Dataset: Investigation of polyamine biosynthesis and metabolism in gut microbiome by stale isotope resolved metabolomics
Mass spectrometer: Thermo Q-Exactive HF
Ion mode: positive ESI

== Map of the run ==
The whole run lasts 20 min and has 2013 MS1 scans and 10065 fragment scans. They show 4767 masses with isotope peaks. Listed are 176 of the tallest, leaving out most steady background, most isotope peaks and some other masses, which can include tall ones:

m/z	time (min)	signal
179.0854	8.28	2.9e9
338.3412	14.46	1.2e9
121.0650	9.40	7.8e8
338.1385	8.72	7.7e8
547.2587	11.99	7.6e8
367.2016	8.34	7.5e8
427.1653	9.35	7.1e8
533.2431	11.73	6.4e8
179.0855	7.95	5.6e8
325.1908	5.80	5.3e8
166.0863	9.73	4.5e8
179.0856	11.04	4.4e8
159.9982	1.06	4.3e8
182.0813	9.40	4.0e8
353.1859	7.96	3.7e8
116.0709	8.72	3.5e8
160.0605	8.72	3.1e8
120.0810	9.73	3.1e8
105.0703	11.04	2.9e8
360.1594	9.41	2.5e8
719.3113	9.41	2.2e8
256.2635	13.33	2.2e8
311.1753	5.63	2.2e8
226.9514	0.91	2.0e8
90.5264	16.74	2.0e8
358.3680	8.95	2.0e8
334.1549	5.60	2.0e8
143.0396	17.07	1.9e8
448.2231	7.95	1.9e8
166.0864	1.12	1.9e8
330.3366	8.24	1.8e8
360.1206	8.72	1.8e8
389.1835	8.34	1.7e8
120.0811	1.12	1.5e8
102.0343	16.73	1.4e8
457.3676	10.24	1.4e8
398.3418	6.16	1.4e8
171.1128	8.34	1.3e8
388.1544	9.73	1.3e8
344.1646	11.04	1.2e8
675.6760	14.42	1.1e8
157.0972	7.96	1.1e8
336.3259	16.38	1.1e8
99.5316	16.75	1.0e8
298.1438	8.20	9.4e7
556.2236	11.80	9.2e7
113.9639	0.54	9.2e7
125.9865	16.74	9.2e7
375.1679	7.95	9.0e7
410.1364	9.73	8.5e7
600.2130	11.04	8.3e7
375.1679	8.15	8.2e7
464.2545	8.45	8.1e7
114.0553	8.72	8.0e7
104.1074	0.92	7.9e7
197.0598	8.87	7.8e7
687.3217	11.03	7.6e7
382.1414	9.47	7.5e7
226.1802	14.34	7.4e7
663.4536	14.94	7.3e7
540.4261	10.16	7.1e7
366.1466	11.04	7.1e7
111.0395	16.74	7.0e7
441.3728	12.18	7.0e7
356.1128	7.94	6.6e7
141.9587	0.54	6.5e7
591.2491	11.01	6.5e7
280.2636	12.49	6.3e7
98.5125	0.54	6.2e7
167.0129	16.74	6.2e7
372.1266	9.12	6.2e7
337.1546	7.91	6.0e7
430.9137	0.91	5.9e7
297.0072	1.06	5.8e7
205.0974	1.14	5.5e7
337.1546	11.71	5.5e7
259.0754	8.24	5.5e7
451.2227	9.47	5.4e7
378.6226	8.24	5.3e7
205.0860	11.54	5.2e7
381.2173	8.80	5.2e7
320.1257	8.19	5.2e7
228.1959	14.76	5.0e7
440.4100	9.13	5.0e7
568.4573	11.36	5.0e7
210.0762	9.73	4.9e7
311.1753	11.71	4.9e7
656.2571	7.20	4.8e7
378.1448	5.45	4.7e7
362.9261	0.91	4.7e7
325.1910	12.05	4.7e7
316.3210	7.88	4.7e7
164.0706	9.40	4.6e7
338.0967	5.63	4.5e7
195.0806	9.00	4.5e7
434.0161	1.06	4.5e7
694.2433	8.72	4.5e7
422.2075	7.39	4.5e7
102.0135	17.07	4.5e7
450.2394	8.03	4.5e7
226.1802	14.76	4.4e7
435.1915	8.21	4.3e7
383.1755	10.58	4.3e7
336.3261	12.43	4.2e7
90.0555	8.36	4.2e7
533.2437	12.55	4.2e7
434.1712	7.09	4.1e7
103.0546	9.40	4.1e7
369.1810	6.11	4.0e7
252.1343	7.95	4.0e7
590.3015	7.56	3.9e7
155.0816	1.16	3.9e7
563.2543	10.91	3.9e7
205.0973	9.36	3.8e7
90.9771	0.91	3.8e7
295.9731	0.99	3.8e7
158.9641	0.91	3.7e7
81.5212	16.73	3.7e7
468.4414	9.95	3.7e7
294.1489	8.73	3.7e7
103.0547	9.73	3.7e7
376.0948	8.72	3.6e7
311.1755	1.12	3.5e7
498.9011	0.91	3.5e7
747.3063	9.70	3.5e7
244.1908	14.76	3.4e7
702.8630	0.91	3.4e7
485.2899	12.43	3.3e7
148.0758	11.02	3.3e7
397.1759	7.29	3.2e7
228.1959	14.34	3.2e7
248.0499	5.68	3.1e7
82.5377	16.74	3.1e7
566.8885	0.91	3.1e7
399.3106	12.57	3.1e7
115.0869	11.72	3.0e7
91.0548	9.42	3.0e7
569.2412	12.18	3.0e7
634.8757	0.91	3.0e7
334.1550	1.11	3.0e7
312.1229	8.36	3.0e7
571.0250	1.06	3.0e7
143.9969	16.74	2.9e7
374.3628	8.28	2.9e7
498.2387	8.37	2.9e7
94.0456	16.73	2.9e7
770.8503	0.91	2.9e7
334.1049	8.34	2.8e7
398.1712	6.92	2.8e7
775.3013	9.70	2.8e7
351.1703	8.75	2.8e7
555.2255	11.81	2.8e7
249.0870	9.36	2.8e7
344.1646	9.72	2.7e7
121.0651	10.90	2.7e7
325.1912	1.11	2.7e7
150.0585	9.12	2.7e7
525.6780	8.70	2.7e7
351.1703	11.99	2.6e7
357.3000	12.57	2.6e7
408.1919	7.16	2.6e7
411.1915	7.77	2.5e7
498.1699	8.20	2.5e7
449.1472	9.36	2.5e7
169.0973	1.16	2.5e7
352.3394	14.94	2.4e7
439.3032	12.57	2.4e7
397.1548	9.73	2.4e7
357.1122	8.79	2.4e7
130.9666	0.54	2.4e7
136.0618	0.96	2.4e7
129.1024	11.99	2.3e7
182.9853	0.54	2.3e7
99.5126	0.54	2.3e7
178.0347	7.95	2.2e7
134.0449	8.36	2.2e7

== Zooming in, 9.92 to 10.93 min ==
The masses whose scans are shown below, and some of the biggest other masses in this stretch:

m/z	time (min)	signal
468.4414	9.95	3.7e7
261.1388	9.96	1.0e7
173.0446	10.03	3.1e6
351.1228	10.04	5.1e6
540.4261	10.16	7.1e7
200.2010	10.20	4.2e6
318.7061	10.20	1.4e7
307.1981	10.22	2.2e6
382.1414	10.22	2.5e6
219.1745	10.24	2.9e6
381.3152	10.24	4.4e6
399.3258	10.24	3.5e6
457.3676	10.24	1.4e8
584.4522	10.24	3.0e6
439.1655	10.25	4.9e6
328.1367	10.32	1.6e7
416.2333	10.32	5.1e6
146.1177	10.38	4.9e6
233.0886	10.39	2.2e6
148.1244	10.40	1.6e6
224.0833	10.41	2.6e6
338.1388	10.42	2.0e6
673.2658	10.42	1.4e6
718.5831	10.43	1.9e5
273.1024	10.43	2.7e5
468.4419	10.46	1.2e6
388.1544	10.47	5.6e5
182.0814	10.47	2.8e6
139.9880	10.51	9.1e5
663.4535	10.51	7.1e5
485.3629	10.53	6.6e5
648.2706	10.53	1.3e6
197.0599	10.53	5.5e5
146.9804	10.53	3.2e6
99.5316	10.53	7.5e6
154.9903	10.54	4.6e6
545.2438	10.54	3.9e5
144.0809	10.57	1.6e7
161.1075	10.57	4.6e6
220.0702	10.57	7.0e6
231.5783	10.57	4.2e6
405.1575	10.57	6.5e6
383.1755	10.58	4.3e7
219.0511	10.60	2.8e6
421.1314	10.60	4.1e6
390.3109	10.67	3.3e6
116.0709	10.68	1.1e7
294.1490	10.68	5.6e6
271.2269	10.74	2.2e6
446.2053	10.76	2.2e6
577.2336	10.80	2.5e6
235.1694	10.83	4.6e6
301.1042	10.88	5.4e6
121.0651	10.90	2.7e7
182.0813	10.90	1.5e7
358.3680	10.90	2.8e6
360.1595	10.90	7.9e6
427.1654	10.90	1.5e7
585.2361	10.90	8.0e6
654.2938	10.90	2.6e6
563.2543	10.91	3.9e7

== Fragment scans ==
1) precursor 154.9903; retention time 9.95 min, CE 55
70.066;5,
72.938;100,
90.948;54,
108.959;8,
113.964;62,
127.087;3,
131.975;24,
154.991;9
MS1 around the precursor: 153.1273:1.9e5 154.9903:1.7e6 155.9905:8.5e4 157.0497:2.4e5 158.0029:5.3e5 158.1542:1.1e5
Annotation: Reads as inorganic or metal-containing ion.

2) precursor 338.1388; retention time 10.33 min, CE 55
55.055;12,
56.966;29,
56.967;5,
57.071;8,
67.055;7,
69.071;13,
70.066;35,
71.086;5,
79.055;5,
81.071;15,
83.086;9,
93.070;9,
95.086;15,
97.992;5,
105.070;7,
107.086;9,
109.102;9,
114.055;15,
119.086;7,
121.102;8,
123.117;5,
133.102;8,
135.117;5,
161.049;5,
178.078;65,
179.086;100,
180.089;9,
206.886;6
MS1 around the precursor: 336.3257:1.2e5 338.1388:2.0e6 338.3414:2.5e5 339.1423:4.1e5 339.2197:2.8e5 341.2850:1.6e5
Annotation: Composition C20H20NO4+; not identified further.

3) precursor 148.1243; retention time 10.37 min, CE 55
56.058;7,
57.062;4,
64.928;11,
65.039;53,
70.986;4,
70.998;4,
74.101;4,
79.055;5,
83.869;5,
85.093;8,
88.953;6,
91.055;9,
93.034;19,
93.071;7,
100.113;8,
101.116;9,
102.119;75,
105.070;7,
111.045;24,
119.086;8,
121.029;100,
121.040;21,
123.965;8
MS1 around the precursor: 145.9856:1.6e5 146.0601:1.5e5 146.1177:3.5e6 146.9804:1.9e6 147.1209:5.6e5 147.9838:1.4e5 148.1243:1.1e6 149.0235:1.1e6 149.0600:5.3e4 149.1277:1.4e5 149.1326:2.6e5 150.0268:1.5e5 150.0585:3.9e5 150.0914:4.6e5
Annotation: Losses from the precursor: CH2O2 to 102.119. Fragments with one fitting formula: 119.086 C9H11+, 105.070 C8H9+, 93.071 C7H9+, 91.055 C7H7+, 79.055 C6H7+.

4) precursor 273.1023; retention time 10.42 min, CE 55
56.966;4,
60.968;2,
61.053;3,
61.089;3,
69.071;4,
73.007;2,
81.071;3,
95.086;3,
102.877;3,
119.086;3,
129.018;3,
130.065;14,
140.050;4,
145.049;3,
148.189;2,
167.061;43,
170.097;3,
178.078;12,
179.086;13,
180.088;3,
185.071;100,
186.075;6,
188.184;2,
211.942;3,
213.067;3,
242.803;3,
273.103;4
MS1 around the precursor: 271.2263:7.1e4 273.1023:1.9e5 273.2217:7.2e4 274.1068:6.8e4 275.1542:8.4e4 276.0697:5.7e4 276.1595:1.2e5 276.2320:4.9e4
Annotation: [M+H]+ of C18H12N2O; best candidate, uncertain: phenyl(9H-pyrido[3,4-b]indol-1-yl)methanone, O=C(c1ccccc1)c1nccc2c1[nH]c1ccccc12.
Ranked candidates for C18H12N2O [M+H]+:
- phenyl(9H-pyrido[3,4-b]indol-1-yl)methanone, O=C(c1ccccc1)c1nccc2c1[nH]c1ccccc12: 0.55
- phenyl(pyrazino[1,2-a]indol-1-yl)methanone, O=C(c1ccccc1)c1nccn2c1cc1ccccc12: 0.04
- phenyl(pyrrolo[1,2-a]quinoxalin-4-yl)methanone, O=C(c1ccccc1)c1nc2ccccc2n2cccc12: 0.03
- something else: 0.38

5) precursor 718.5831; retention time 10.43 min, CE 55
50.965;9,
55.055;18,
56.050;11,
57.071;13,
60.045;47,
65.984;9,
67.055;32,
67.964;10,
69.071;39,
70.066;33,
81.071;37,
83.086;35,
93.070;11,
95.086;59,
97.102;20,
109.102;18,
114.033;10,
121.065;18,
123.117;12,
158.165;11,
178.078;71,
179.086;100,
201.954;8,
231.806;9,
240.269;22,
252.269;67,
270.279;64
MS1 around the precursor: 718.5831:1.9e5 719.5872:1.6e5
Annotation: A weak lead: HexCer 34:0;O3, C40H79NO9, [M+H]+.

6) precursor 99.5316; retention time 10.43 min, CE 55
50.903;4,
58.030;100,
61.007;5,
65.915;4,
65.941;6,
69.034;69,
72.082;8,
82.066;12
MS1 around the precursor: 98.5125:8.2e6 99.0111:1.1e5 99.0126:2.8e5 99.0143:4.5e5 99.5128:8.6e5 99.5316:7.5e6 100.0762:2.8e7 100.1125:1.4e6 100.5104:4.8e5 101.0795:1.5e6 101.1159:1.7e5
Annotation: Not annotated. The spectrum may be mixed.

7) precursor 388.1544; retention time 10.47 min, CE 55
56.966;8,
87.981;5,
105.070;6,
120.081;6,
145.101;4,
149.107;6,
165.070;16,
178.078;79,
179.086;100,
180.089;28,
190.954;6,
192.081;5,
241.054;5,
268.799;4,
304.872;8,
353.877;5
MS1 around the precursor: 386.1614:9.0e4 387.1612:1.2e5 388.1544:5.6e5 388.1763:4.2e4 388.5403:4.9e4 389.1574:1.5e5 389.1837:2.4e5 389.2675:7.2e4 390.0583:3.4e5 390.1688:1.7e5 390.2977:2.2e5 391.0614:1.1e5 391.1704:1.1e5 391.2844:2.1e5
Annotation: Composition C24H22NO4+; not identified further.

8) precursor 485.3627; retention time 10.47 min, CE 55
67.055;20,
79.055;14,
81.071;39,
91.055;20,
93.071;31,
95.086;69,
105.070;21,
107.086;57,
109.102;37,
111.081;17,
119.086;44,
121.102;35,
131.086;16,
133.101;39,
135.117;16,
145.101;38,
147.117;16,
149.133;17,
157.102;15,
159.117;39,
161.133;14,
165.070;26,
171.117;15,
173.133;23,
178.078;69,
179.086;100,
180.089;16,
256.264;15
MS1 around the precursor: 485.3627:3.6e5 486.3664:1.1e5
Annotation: Composition C31H49O4+; not identified further.

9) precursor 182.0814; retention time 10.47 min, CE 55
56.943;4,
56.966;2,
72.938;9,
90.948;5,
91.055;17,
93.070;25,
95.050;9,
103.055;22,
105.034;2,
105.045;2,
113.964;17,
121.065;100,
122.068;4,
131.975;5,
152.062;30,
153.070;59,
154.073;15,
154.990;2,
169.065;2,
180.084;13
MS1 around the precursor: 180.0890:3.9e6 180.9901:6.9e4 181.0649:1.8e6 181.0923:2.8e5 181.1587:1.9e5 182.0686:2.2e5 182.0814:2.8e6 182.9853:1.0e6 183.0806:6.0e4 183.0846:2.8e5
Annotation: Composition C9H12NO3+; not identified further.

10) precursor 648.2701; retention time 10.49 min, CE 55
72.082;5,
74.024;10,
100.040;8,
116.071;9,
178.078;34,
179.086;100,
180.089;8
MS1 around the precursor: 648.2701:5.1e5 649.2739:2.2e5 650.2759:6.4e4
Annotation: Fragments with one fitting formula: 116.071 C5H10NO2+, 100.040 C4H6NO2+, 74.024 C2H4NO2+.

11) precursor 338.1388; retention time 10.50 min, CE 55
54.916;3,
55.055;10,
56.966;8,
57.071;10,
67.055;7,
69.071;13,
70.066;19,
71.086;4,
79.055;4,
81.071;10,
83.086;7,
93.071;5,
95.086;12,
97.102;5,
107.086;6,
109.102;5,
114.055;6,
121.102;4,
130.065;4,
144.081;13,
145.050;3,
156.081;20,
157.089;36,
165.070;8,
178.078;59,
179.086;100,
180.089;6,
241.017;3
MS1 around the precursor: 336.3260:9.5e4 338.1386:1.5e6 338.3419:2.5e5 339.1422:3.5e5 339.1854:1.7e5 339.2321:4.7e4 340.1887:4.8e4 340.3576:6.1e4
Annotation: Composition C20H20NO4+; not identified further. Class: Fluorenes.

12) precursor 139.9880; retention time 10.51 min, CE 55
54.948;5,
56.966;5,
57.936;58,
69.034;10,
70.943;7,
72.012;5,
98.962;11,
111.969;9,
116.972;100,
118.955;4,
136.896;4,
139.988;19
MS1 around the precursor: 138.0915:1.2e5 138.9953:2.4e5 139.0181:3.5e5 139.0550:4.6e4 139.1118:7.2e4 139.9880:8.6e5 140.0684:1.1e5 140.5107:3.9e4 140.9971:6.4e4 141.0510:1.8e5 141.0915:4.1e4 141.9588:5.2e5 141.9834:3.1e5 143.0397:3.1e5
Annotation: Reads as inorganic or metal-containing ion.

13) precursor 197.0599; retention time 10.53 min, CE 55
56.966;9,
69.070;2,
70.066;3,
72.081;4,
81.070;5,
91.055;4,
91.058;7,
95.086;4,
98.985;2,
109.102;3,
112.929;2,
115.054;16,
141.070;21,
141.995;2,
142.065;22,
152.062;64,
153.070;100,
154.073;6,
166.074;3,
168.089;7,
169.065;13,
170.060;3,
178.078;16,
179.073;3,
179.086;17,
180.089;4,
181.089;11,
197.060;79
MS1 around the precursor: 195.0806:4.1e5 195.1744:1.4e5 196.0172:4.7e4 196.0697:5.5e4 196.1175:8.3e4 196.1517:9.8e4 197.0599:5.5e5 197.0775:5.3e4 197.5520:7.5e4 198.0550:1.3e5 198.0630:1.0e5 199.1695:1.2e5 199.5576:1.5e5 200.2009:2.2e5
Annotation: [M+H]+ of C13H8O2; best candidate, uncertain: 6H-benzo[c]chromen-6-one, O=c1oc2ccccc2c2ccccc12.
Ranked candidates for C13H8O2 [M+H]+:
- 6H-benzo[c]chromen-6-one, O=c1oc2ccccc2c2ccccc12: 0.51
- something else: 0.49

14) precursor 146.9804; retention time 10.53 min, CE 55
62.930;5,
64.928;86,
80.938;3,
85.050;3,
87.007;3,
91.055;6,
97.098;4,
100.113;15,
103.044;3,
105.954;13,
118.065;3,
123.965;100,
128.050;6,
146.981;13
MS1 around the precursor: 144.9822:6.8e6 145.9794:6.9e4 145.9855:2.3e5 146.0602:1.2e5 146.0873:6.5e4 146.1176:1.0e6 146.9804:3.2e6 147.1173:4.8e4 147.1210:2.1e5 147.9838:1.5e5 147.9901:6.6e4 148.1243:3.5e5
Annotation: Reads as inorganic or metal-containing ion.

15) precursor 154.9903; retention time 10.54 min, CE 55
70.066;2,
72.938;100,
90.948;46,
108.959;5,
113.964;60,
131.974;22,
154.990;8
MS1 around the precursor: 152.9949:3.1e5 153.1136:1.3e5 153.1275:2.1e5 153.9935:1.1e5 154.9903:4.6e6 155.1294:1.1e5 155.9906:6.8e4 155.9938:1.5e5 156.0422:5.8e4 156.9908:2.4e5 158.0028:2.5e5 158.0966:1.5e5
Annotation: Reads as inorganic or metal-containing ion.

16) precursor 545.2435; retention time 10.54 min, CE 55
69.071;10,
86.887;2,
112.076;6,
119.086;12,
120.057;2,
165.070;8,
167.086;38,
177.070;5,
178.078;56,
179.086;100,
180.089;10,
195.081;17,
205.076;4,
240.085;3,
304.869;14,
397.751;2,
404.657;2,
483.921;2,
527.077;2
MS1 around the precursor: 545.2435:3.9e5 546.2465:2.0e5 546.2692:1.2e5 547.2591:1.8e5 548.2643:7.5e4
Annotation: Fragments with one fitting formula: 119.086 C9H11+, 112.076 C6H10NO+, 69.071 C5H9+.

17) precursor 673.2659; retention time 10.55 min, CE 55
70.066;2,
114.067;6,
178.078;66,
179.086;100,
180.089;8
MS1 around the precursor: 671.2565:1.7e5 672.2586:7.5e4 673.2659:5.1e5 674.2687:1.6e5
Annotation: Ranked ion formulas (unconfirmed): C29H35F2N10O7+, score 0.86. If right, neutral C29H34F2N10O7, [M+H]+. Fragments with one fitting formula: 114.067 C4H8N3O+.

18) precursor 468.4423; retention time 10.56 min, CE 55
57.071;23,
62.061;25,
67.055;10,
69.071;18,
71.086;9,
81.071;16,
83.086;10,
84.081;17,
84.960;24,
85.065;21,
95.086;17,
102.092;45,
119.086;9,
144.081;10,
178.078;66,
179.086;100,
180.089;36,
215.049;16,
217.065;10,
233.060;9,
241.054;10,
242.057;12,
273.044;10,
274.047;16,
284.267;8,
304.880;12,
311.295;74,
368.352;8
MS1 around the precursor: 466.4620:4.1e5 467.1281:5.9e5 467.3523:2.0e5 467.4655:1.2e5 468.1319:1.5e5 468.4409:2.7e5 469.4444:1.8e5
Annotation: Likely formula C29H57NO3 ([M+H]+, ion C29H58NO3+).

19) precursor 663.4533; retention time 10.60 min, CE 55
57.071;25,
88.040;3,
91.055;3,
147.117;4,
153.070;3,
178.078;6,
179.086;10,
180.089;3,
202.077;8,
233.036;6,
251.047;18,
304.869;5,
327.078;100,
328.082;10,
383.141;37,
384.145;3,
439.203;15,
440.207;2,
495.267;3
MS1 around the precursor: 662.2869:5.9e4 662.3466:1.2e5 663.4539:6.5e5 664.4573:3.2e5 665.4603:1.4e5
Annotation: Likely formula C42H63O4P ([M+H]+, ion C42H64O4P+).

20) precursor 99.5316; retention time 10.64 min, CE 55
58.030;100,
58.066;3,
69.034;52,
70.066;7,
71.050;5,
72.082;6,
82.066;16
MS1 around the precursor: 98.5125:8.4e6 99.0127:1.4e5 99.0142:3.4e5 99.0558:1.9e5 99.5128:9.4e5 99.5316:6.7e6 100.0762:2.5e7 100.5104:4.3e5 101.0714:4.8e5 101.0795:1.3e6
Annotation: Not annotated. The spectrum may be mixed.

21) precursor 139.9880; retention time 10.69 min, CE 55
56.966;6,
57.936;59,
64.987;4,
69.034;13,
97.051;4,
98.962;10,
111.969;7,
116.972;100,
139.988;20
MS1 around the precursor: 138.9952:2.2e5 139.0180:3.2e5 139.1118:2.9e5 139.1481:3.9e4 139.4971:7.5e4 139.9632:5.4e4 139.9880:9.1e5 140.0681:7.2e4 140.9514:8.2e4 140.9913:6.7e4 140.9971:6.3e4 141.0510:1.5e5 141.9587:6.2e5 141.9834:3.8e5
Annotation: Reads as inorganic or metal-containing ion.

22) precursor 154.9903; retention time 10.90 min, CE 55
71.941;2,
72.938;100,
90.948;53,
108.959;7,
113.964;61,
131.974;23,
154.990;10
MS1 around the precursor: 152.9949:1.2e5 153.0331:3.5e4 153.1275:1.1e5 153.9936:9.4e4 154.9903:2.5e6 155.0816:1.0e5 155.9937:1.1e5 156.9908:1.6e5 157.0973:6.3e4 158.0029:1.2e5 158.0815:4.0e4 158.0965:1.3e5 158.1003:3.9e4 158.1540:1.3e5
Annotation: Reads as inorganic or metal-containing ion.

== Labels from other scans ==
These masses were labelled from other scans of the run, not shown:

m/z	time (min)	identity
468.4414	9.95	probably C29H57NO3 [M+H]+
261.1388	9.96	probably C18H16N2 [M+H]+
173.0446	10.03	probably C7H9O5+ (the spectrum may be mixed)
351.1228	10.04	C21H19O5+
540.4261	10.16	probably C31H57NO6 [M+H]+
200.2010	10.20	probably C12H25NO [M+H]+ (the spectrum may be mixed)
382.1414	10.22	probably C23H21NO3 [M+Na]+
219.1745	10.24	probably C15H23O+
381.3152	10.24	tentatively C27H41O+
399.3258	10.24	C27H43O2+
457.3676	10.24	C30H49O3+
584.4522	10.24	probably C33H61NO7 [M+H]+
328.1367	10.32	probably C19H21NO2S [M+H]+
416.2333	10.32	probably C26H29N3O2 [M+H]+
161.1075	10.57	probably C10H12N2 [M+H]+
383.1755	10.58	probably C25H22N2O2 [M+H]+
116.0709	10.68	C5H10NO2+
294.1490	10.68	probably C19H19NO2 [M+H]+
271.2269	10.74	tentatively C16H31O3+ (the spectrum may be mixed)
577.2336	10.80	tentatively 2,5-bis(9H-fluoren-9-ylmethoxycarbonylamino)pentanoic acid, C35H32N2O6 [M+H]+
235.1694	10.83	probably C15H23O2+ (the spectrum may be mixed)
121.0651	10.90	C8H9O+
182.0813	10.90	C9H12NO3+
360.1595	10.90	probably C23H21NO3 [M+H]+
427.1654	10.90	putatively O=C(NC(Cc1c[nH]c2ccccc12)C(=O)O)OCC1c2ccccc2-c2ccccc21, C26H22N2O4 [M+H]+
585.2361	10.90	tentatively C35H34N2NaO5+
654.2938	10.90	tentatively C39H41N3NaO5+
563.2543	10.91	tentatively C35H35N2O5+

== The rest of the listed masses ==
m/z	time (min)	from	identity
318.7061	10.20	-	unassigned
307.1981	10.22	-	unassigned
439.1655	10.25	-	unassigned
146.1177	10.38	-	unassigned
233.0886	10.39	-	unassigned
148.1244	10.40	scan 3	unassigned
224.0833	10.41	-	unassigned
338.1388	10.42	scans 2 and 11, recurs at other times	C20H20NO4+ (perhaps background, or a peak's tail)
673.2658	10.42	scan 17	unassigned
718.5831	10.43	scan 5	tentatively HexCer 34:0;O3, C40H79NO9 [M+H]+
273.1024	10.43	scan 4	tentatively phenyl(9H-pyrido[3,4-b]indol-1-yl)methanone, C18H12N2O [M+H]+
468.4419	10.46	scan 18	probably C29H57NO3 [M+H]+
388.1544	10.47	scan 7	C24H22NO4+
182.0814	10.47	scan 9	C9H12NO3+
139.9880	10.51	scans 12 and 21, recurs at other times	probably an inorganic or metal-containing ion (perhaps background, or a peak's tail)
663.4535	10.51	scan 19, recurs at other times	probably C42H63O4P [M+H]+ (perhaps background, or a peak's tail)
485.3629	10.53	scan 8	C31H49O4+
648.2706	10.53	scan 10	unassigned
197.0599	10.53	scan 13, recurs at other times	tentatively 6H-benzo[c]chromen-6-one, C13H8O2 [M+H]+ (perhaps background, or a peak's tail)
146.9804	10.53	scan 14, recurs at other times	probably an inorganic or metal-containing ion (perhaps background, or a peak's tail)
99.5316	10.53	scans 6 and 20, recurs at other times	unassigned (perhaps background, or a peak's tail)
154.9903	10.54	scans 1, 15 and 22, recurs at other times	probably an inorganic or metal-containing ion (perhaps background, or a peak's tail)
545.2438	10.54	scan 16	unassigned
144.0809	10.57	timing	probably [M+H-NH3]+ of the molecule that gives 161.1075 (C10H12N2)
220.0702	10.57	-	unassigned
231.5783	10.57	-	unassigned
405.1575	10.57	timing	probably [M+Na]+ of the molecule that gives 383.1755 (C25H22N2O2)
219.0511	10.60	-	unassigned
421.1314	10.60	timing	probably [M+K]+ of the molecule that gives 383.1755 (C25H22N2O2)
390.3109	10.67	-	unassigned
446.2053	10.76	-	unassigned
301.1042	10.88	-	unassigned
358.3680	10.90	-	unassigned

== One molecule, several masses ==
- At 10.57 min, 2 masses probably come from one molecule, C10H12N2: 161.1075 [M+H]+ and 144.0809 [M+H-NH3]+.
- At 10.58 min, 3 masses probably come from one molecule, C25H22N2O2: 383.1755 [M+H]+, 405.1575 [M+Na]+ and 421.1314 [M+K]+.